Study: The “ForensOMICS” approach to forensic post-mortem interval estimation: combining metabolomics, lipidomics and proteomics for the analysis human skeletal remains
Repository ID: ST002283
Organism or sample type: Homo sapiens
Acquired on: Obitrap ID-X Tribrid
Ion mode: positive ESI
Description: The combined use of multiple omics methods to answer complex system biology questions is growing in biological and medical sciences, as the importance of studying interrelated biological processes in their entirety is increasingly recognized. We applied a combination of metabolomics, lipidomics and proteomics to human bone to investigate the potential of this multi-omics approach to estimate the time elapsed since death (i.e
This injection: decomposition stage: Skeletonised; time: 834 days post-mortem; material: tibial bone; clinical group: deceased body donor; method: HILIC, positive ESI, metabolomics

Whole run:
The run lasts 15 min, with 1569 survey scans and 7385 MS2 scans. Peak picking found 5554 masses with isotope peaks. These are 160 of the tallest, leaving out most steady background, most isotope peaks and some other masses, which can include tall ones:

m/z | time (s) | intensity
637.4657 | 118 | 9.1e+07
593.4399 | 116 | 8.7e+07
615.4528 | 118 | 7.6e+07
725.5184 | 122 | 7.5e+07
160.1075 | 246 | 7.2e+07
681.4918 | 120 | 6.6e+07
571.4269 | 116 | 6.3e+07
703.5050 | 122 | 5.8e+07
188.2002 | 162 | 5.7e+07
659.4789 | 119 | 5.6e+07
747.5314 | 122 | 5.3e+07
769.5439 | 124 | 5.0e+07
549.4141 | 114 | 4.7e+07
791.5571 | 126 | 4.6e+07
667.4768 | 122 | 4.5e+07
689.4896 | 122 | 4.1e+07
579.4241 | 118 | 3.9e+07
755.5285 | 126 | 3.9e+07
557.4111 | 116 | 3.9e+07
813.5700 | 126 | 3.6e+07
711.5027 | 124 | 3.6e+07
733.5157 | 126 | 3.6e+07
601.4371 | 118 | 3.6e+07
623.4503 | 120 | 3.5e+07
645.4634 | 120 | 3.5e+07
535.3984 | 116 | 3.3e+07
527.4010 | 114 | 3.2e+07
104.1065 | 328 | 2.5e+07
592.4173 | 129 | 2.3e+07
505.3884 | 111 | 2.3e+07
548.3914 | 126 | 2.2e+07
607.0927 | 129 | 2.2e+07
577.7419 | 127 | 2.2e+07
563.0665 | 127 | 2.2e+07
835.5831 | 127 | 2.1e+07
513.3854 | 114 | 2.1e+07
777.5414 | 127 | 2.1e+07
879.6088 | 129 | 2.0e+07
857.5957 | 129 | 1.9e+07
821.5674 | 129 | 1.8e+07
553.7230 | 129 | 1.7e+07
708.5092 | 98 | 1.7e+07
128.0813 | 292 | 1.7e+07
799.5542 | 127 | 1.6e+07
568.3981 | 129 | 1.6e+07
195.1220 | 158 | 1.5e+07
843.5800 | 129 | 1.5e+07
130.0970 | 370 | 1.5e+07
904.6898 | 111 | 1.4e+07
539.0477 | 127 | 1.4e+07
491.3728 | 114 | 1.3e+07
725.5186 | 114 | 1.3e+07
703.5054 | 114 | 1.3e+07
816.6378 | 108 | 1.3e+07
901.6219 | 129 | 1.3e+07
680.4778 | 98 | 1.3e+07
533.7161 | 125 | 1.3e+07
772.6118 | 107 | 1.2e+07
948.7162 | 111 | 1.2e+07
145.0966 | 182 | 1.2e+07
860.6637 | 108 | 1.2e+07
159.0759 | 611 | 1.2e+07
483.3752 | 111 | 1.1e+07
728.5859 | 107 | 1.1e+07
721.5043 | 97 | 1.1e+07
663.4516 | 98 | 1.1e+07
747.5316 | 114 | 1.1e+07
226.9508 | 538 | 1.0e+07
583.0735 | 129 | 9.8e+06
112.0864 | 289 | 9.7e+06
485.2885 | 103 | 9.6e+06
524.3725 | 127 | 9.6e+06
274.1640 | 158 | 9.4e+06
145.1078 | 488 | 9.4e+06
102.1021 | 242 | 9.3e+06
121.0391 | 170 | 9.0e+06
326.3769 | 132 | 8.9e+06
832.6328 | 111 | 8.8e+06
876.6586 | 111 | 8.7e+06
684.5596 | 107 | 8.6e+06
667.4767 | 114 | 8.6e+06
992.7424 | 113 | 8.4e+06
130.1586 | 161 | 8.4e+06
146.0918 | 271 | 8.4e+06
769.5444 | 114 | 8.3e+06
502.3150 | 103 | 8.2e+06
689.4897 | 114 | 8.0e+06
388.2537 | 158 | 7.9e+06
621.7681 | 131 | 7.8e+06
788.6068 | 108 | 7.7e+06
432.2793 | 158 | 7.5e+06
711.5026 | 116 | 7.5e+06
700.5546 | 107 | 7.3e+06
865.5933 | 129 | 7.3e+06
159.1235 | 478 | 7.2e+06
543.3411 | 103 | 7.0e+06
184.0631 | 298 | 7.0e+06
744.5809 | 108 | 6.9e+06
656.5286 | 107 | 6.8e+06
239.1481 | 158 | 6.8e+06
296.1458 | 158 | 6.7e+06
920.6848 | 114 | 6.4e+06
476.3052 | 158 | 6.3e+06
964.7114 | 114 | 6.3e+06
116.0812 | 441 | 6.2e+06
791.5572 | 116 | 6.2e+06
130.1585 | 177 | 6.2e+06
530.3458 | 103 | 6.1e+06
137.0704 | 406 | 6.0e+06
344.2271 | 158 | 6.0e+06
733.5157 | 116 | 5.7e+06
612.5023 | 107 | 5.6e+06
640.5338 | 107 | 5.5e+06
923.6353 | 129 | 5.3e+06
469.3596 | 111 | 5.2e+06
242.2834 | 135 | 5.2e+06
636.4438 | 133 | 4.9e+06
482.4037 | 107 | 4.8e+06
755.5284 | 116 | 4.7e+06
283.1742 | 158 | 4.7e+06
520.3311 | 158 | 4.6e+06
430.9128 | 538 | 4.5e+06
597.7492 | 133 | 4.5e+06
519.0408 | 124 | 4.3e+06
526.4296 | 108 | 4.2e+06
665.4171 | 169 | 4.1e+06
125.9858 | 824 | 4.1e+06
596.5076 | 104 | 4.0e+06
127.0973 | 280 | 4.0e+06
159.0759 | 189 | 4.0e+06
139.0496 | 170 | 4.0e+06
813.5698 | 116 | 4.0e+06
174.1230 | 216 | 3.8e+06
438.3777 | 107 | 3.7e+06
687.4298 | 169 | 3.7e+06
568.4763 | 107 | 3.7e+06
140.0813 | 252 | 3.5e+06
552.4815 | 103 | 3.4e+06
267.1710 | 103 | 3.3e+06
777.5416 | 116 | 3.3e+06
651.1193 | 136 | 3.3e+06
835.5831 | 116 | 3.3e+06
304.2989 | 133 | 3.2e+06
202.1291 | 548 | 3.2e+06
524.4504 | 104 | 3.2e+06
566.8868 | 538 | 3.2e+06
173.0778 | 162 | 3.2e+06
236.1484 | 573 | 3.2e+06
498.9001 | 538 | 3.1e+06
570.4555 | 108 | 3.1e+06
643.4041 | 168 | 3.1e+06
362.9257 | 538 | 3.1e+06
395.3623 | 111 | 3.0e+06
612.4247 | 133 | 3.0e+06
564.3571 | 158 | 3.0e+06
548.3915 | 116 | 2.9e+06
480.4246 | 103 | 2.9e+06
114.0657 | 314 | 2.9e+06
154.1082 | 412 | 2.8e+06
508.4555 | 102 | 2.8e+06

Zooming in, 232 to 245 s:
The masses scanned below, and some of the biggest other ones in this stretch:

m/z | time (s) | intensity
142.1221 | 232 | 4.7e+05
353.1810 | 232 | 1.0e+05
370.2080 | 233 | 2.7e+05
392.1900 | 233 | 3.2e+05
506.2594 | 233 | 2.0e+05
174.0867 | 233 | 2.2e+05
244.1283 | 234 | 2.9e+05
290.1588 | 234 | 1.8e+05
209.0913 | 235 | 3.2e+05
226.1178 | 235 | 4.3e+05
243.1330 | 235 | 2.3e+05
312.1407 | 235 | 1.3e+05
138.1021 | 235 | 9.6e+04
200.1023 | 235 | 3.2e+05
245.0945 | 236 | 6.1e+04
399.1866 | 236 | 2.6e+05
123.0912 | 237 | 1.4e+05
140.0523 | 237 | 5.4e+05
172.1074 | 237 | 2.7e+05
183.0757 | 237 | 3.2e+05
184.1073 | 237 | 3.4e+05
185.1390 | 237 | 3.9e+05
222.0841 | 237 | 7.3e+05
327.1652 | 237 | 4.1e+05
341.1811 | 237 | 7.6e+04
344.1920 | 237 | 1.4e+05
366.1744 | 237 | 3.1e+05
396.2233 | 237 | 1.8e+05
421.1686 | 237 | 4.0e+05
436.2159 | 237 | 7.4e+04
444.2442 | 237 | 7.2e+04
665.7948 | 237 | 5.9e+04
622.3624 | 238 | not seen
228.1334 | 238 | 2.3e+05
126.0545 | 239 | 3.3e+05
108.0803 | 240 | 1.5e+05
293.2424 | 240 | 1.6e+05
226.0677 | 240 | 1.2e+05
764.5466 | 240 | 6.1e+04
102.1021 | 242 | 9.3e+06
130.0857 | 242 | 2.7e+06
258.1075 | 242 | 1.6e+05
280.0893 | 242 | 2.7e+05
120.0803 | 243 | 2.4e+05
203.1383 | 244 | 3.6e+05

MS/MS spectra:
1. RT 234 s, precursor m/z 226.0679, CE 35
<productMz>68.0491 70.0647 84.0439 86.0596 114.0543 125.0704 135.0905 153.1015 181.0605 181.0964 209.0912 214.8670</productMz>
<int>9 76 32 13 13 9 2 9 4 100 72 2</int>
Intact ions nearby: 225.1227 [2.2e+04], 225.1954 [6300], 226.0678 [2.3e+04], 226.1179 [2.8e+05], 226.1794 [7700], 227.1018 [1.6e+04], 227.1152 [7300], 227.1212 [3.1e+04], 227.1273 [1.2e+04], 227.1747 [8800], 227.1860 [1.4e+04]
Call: No formula scored well. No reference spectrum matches. The spectrum may be mixed.

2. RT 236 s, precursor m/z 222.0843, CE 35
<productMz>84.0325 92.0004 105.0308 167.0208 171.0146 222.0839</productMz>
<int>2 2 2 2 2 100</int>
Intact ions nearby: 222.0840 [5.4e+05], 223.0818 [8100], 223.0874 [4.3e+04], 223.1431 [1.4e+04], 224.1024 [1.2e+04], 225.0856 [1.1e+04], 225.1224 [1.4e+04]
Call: Ion formula C8H13N3NaO3+; adduct and structure open. This ion alone may not settle the call.

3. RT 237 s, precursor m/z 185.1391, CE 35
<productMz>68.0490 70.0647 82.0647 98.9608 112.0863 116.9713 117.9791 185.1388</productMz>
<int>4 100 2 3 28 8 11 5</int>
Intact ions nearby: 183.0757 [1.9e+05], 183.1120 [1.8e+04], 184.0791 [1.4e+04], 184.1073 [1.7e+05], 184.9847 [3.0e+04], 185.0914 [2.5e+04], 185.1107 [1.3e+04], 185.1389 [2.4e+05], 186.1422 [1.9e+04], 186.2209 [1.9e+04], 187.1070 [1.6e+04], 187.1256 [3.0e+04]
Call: Ion formula C8H17N4O+; adduct and structure open.
Fragment ions: 70.0647 = C4H8N+ loss of C4H9N3O; 112.0863 = C5H10N3+ loss of C3H7NO; 185.1388 = C8H17N4O+ precursor

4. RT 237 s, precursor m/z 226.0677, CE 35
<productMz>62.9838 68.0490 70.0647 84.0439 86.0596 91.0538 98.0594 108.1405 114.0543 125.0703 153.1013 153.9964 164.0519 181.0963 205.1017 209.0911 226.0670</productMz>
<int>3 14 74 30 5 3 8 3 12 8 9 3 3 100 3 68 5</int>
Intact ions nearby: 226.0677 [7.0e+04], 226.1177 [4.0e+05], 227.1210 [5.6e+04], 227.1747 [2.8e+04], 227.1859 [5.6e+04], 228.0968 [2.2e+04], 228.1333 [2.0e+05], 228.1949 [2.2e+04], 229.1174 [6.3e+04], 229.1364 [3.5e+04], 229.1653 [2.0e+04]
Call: No formula scored well. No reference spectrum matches. The spectrum may be mixed.

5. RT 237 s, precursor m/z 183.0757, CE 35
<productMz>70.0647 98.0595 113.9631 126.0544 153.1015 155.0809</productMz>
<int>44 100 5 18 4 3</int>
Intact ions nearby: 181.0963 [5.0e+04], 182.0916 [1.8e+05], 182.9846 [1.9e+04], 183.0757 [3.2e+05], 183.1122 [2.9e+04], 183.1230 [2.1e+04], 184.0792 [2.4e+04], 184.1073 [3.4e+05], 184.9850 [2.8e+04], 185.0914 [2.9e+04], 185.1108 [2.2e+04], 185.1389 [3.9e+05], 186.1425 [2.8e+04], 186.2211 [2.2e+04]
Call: Ion formula C8H11N2O3+; adduct and structure open.
Fragment ions: 70.0647 = C4H8N+ loss of C4H3NO3; 98.0595 = C5H8NO+ loss of C3H3NO2; 126.0544 = C6H8NO2+ loss of C2H3NO

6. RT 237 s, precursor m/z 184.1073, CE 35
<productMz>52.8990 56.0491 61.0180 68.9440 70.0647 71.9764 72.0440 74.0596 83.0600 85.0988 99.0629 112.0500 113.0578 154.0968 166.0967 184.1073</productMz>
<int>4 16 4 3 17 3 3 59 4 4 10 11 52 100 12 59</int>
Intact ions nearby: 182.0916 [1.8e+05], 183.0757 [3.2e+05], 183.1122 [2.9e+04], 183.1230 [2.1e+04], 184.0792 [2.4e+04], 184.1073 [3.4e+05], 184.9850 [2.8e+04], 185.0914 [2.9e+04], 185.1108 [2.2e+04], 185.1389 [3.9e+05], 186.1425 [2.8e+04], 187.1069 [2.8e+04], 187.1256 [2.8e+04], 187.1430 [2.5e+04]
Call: Ion formula C8H14N3O2+; adduct and structure open.
Fragment ions: 56.0491 = C3H6N+ loss of C5H8N2O2; 70.0647 = C4H8N+ loss of C4H6N2O2; 74.0596 = C3H8NO+ loss of C5H6N2O; 83.0600 = C4H7N2+ loss of C4H7NO2; 112.0500 = C4H6N3O+ loss of C4H8O; 154.0968 = C7H12N3O+ loss of CH2O; 166.0967 = C8H12N3O+ loss of H2O; 184.1073 = C8H14N3O2+ precursor

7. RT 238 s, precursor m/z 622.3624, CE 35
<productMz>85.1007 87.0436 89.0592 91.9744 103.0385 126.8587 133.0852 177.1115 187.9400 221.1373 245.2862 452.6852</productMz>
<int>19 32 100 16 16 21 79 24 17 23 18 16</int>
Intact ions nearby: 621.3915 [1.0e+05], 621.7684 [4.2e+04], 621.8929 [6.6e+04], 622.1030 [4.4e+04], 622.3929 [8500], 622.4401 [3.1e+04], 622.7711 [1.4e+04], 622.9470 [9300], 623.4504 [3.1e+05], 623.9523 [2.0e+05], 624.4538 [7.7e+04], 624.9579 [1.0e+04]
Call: Best ion formula, uncertain: C26H56NO15+.
Candidates for C26H52O15 [M+NH4]+, with the chance of each: CC1OC(OCCOCCOCCOCCOCCOCCOCCOCCOCCOCCO)C(O)C(O)C1O (in silico): 0.10; OCCOCCOCCOCCOCCOCCOCCOCCOCCOCCOC1CC(O)C(O)C(CO)O1 (in silico): 0.03; other: 0.87
Fragment ions: 85.1007 = C6H13+; 87.0436 = C4H7O2+; 89.0592 = C4H9O2+; 103.0385 = C4H7O3+; 133.0852 = C6H13O3+; 177.1115 = C8H17O4+; 221.1373 = C10H21O5+

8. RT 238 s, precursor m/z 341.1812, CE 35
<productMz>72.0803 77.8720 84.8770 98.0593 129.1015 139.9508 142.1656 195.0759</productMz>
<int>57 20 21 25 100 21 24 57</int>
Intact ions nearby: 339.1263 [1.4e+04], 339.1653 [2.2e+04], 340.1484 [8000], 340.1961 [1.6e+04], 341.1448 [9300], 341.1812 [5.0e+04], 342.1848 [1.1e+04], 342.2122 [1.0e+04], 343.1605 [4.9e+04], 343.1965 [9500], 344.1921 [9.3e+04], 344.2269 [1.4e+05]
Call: Candidate ion formulas, none certain: C15H25N4O5+, score 0.19. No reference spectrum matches.

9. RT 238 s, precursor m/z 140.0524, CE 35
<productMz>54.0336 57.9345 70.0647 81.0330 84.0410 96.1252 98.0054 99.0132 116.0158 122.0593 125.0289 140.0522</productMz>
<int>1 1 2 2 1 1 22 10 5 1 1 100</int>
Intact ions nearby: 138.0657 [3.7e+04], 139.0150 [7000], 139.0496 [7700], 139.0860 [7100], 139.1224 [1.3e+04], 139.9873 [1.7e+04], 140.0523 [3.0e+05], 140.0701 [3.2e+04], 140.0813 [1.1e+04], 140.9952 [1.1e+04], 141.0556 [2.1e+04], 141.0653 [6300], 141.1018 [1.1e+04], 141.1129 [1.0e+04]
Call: Best ion formula, uncertain: C7H10NS+.
Fragment ions: 54.0336 = C3H4N+ loss of C4H6S; 70.0647 = C4H8N+ loss of C3H2S; 98.0054 = C4H4NS+ loss of C3H6; 140.0522 = C7H10NS+ precursor

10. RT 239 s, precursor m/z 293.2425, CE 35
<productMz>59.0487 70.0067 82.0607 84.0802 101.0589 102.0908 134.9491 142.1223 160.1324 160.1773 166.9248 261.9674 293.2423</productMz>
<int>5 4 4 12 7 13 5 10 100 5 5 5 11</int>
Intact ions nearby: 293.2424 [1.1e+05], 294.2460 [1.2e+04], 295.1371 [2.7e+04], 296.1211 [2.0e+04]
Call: C14H32N2O4, seen as [M+H]+. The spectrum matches Edetol, CC(O)CN(CCN(CC(C)O)CC(C)O)CC(C)O (MSI level 2).
Fragment ions: 59.0487 = C3H7O+; 84.0802 = C5H10N+; 102.0908 = C5H12NO+ loss of C9H21NO3; 142.1223 = C8H16NO+; 160.1324 = C8H18NO2+ from *CCN(CC(C)O)CC(C)O; 293.2423 = C14H33N2O4+ precursor

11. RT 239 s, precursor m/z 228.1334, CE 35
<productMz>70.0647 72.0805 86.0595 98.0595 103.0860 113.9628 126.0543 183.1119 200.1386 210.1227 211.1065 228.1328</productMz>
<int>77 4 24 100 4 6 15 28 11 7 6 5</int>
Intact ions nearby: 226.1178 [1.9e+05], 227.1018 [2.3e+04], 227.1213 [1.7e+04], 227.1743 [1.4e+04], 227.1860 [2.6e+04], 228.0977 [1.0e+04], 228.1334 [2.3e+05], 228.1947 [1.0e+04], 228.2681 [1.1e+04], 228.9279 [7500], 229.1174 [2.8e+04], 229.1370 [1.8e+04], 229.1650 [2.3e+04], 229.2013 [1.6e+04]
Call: Best ion formula, uncertain: C10H18N3O3+.
Candidates for C10H17N3O3 [M+H]+, with the chance of each: NC(=O)CCCNC(=O)C1CCCN1C=O (in silico): 0.11; other: 0.89
Fragment ions: 70.0647 = C4H8N+ loss of C6H10N2O3; 86.0595 = C4H8NO+ loss of C6H10N2O2; 98.0595 = C5H8NO+ loss of C5H10N2O2; 103.0860 = C4H11N2O+ loss of C6H7NO2; 126.0543 = C6H8NO2+ loss of C4H10N2O; 183.1119 = C9H15N2O2+ loss of CH3NO; 200.1386 = C9H18N3O2+ loss of CO; 210.1227 = C10H16N3O2+ loss of H2O; 211.1065 = C10H15N2O3+ loss of NH3; 228.1328 = C10H18N3O3+ precursor

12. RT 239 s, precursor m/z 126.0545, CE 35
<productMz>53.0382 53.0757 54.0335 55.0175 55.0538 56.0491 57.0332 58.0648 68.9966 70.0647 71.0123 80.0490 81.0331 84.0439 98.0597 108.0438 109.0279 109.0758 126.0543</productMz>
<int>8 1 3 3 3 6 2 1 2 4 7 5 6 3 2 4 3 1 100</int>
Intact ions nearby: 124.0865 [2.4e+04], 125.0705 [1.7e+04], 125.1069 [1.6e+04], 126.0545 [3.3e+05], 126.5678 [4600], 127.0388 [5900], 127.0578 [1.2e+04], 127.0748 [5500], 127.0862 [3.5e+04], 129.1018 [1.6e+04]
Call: Ion formula C6H8NO2+; adduct and structure open.
Fragment ions: 53.0382 = C4H5+ loss of C2H3NO2; 54.0335 = C3H4N+ loss of C3H4O2; 55.0175 = C3H3O+ loss of C3H5NO; 55.0538 = C4H7+ loss of C2HNO2; 56.0491 = C3H6N+ loss of C3H2O2; 57.0332 = C3H5O+ loss of C3H3NO; 68.9966 = C3HO2+ loss of C3H7N; 70.0647 = C4H8N+ loss of C2O2; 71.0123 = C3H3O2+ loss of C3H5N; 80.0490 = C5H6N+ loss of CH2O2; 81.0331 = C5H5O+ loss of CH3NO; 84.0439 = C4H6NO+ loss of C2H2O; 98.0597 = C5H8NO+ loss of CO; 108.0438 = C6H6NO+ loss of H2O; 109.0279 = C6H5O2+ loss of NH3; 126.0543 = C6H8NO2+ precursor

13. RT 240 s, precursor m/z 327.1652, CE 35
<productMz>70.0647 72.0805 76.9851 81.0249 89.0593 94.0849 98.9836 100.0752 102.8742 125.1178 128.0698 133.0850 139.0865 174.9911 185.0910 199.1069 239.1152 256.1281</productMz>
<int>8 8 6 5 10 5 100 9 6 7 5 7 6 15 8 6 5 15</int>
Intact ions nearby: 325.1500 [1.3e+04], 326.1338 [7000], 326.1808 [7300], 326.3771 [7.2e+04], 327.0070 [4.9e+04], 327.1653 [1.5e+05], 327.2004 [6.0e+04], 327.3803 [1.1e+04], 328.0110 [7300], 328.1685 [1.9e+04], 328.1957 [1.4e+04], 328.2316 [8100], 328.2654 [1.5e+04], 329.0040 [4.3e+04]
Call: No formula scored well. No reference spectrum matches.

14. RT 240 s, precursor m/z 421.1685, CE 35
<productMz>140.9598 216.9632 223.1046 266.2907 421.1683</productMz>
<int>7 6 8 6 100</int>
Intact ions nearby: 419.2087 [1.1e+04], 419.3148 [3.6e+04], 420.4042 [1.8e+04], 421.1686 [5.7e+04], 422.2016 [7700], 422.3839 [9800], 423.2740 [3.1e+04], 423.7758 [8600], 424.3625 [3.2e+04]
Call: Best ion formula, uncertain: C17H26N4NaO7+. This ion alone may not settle the call.

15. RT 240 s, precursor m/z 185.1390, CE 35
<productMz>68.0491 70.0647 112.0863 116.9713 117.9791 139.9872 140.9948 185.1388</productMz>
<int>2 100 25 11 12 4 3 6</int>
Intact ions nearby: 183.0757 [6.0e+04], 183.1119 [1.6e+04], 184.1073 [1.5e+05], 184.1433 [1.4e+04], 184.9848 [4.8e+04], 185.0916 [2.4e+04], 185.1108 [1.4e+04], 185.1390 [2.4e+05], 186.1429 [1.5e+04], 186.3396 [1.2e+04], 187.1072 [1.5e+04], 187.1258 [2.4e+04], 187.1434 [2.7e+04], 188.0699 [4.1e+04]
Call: Ion formula C8H17N4O+; adduct and structure open.
Fragment ions: 70.0647 = C4H8N+ loss of C4H9N3O; 112.0863 = C5H10N3+ loss of C3H7NO; 185.1388 = C8H17N4O+ precursor

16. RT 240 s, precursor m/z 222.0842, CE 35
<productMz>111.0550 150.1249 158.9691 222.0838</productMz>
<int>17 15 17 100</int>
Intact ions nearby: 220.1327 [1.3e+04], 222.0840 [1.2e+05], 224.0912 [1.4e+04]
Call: Ion formula C8H13N3NaO3+; adduct and structure open. This ion alone may not settle the call.

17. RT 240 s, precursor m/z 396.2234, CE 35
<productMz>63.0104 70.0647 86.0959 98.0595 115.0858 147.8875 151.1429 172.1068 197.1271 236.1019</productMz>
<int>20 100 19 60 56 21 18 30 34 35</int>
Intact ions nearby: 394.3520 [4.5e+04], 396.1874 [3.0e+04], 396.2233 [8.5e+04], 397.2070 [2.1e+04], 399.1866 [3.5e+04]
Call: Ion C18H30N5O5+, likely [M+H]+ of C18H29N5O5; structure open.
Fragment ions: 63.0104 = C4HN+•; 70.0647 = C4H8N+; 86.0959 = C5H12N+; 98.0595 = C5H8NO+; 115.0858 = C5H11N2O+; 172.1068 = C7H14N3O2+; 197.1271 = C10H17N2O2+ loss of C8H13N3O3; 236.1019 = C11H14N3O3+ loss of C7H16N2O2

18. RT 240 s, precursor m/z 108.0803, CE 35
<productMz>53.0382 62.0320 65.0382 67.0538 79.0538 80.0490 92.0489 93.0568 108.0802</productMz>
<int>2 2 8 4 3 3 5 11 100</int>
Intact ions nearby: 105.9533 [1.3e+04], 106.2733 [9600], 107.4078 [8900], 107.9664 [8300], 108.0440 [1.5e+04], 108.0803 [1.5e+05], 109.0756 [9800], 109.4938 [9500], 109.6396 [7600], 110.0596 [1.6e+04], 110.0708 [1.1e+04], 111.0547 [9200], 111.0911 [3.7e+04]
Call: Ion formula C7H10N+; adduct and structure open. Likely class: Pyridines and derivatives.
Fragment ions: 53.0382 = C4H5+ loss of C3H5N; 65.0382 = C5H5+ loss of C2H5N; 67.0538 = C5H7+ loss of C2H3N; 79.0538 = C6H7+ loss of CH3N; 80.0490 = C5H6N+ loss of C2H4; 92.0489 = C6H6N+ loss of CH4; 93.0568 = C6H7N+•; 108.0802 = C7H10N+ precursor

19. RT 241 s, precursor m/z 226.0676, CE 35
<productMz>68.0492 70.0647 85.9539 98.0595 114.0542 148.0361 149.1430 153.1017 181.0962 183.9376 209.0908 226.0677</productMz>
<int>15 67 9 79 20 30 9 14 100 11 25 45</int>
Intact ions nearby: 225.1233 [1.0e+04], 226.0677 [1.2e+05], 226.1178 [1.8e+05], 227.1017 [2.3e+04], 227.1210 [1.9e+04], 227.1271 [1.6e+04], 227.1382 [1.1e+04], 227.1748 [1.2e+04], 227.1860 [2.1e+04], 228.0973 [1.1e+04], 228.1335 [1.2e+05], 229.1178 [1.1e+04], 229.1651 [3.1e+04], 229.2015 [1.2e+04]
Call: No formula scored well. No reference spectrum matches. The spectrum may be mixed.

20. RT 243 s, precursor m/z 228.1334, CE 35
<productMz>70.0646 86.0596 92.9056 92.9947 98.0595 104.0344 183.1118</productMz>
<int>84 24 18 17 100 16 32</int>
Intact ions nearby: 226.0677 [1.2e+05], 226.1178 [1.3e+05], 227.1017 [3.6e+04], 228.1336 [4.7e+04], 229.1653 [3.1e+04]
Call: Best ion formula, uncertain: C10H18N3O3+.
Candidates for C10H17N3O3 [M+H]+, with the chance of each: NC(=O)CCCNC(=O)C1CCCN1C=O (in silico): 0.11; other: 0.89
Fragment ions: 70.0646 = C4H8N+ loss of C6H10N2O3; 86.0596 = C4H8NO+ loss of C6H10N2O2; 98.0595 = C5H8NO+ loss of C5H10N2O2; 104.0344 = C3H6NO3+ loss of C7H12N2; 183.1118 = C9H15N2O2+ loss of CH3NO

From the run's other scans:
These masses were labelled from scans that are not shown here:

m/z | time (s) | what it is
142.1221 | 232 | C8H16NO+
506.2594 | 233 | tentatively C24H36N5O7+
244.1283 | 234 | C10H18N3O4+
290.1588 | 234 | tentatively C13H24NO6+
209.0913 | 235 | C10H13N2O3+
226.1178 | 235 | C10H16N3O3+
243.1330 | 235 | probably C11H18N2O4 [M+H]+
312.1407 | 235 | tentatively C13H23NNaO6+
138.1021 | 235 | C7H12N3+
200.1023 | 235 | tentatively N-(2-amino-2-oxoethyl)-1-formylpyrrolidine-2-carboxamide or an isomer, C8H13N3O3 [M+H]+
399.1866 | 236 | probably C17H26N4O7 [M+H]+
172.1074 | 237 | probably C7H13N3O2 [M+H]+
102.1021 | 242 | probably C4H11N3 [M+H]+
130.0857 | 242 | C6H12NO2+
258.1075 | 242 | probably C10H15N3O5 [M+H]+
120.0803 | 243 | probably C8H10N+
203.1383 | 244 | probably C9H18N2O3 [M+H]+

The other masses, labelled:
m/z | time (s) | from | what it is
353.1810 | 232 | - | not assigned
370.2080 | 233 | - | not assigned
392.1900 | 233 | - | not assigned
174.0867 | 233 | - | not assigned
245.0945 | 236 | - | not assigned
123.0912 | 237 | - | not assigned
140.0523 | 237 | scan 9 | tentatively C7H10NS+
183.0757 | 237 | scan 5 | C8H11N2O3+
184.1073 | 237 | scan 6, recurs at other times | C8H14N3O2+ (perhaps background, or a peak's tail)
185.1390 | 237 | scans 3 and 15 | C8H17N4O+
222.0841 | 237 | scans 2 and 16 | probably C8H13N3NaO3+
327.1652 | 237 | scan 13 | not assigned
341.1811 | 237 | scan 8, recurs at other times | not assigned (perhaps background, or a peak's tail)
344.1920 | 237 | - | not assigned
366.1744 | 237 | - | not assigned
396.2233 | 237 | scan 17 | probably C18H29N5O5 [M+H]+
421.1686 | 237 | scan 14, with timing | probably [M+Na]+ of the molecule that gives 399.1866 (C17H26N4O7)
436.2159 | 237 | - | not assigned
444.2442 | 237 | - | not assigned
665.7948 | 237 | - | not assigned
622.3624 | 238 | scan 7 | tentatively C26H56NO15+ (not in the survey scan, so doubtful)
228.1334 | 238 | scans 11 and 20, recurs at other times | tentatively C10H18N3O3+ (perhaps background, or a peak's tail)
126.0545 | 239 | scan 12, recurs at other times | C6H8NO2+ (perhaps background, or a peak's tail)
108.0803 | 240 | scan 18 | C7H10N+
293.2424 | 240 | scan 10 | putatively Edetol, C14H32N2O4 [M+H]+, usually a lab contaminant
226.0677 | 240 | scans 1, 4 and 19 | not assigned
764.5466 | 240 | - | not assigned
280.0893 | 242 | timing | probably [M+Na]+ of the molecule that gives 258.1075 (C10H15N3O5)

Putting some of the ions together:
- At 236 s, 2 masses probably come from one molecule, C17H26N4O7: 399.1866 [M+H]+ and 421.1686 [M+Na]+.
- At 242 s, 2 masses probably come from one molecule, C10H15N3O5: 258.1075 [M+H]+ and 280.0893 [M+Na]+.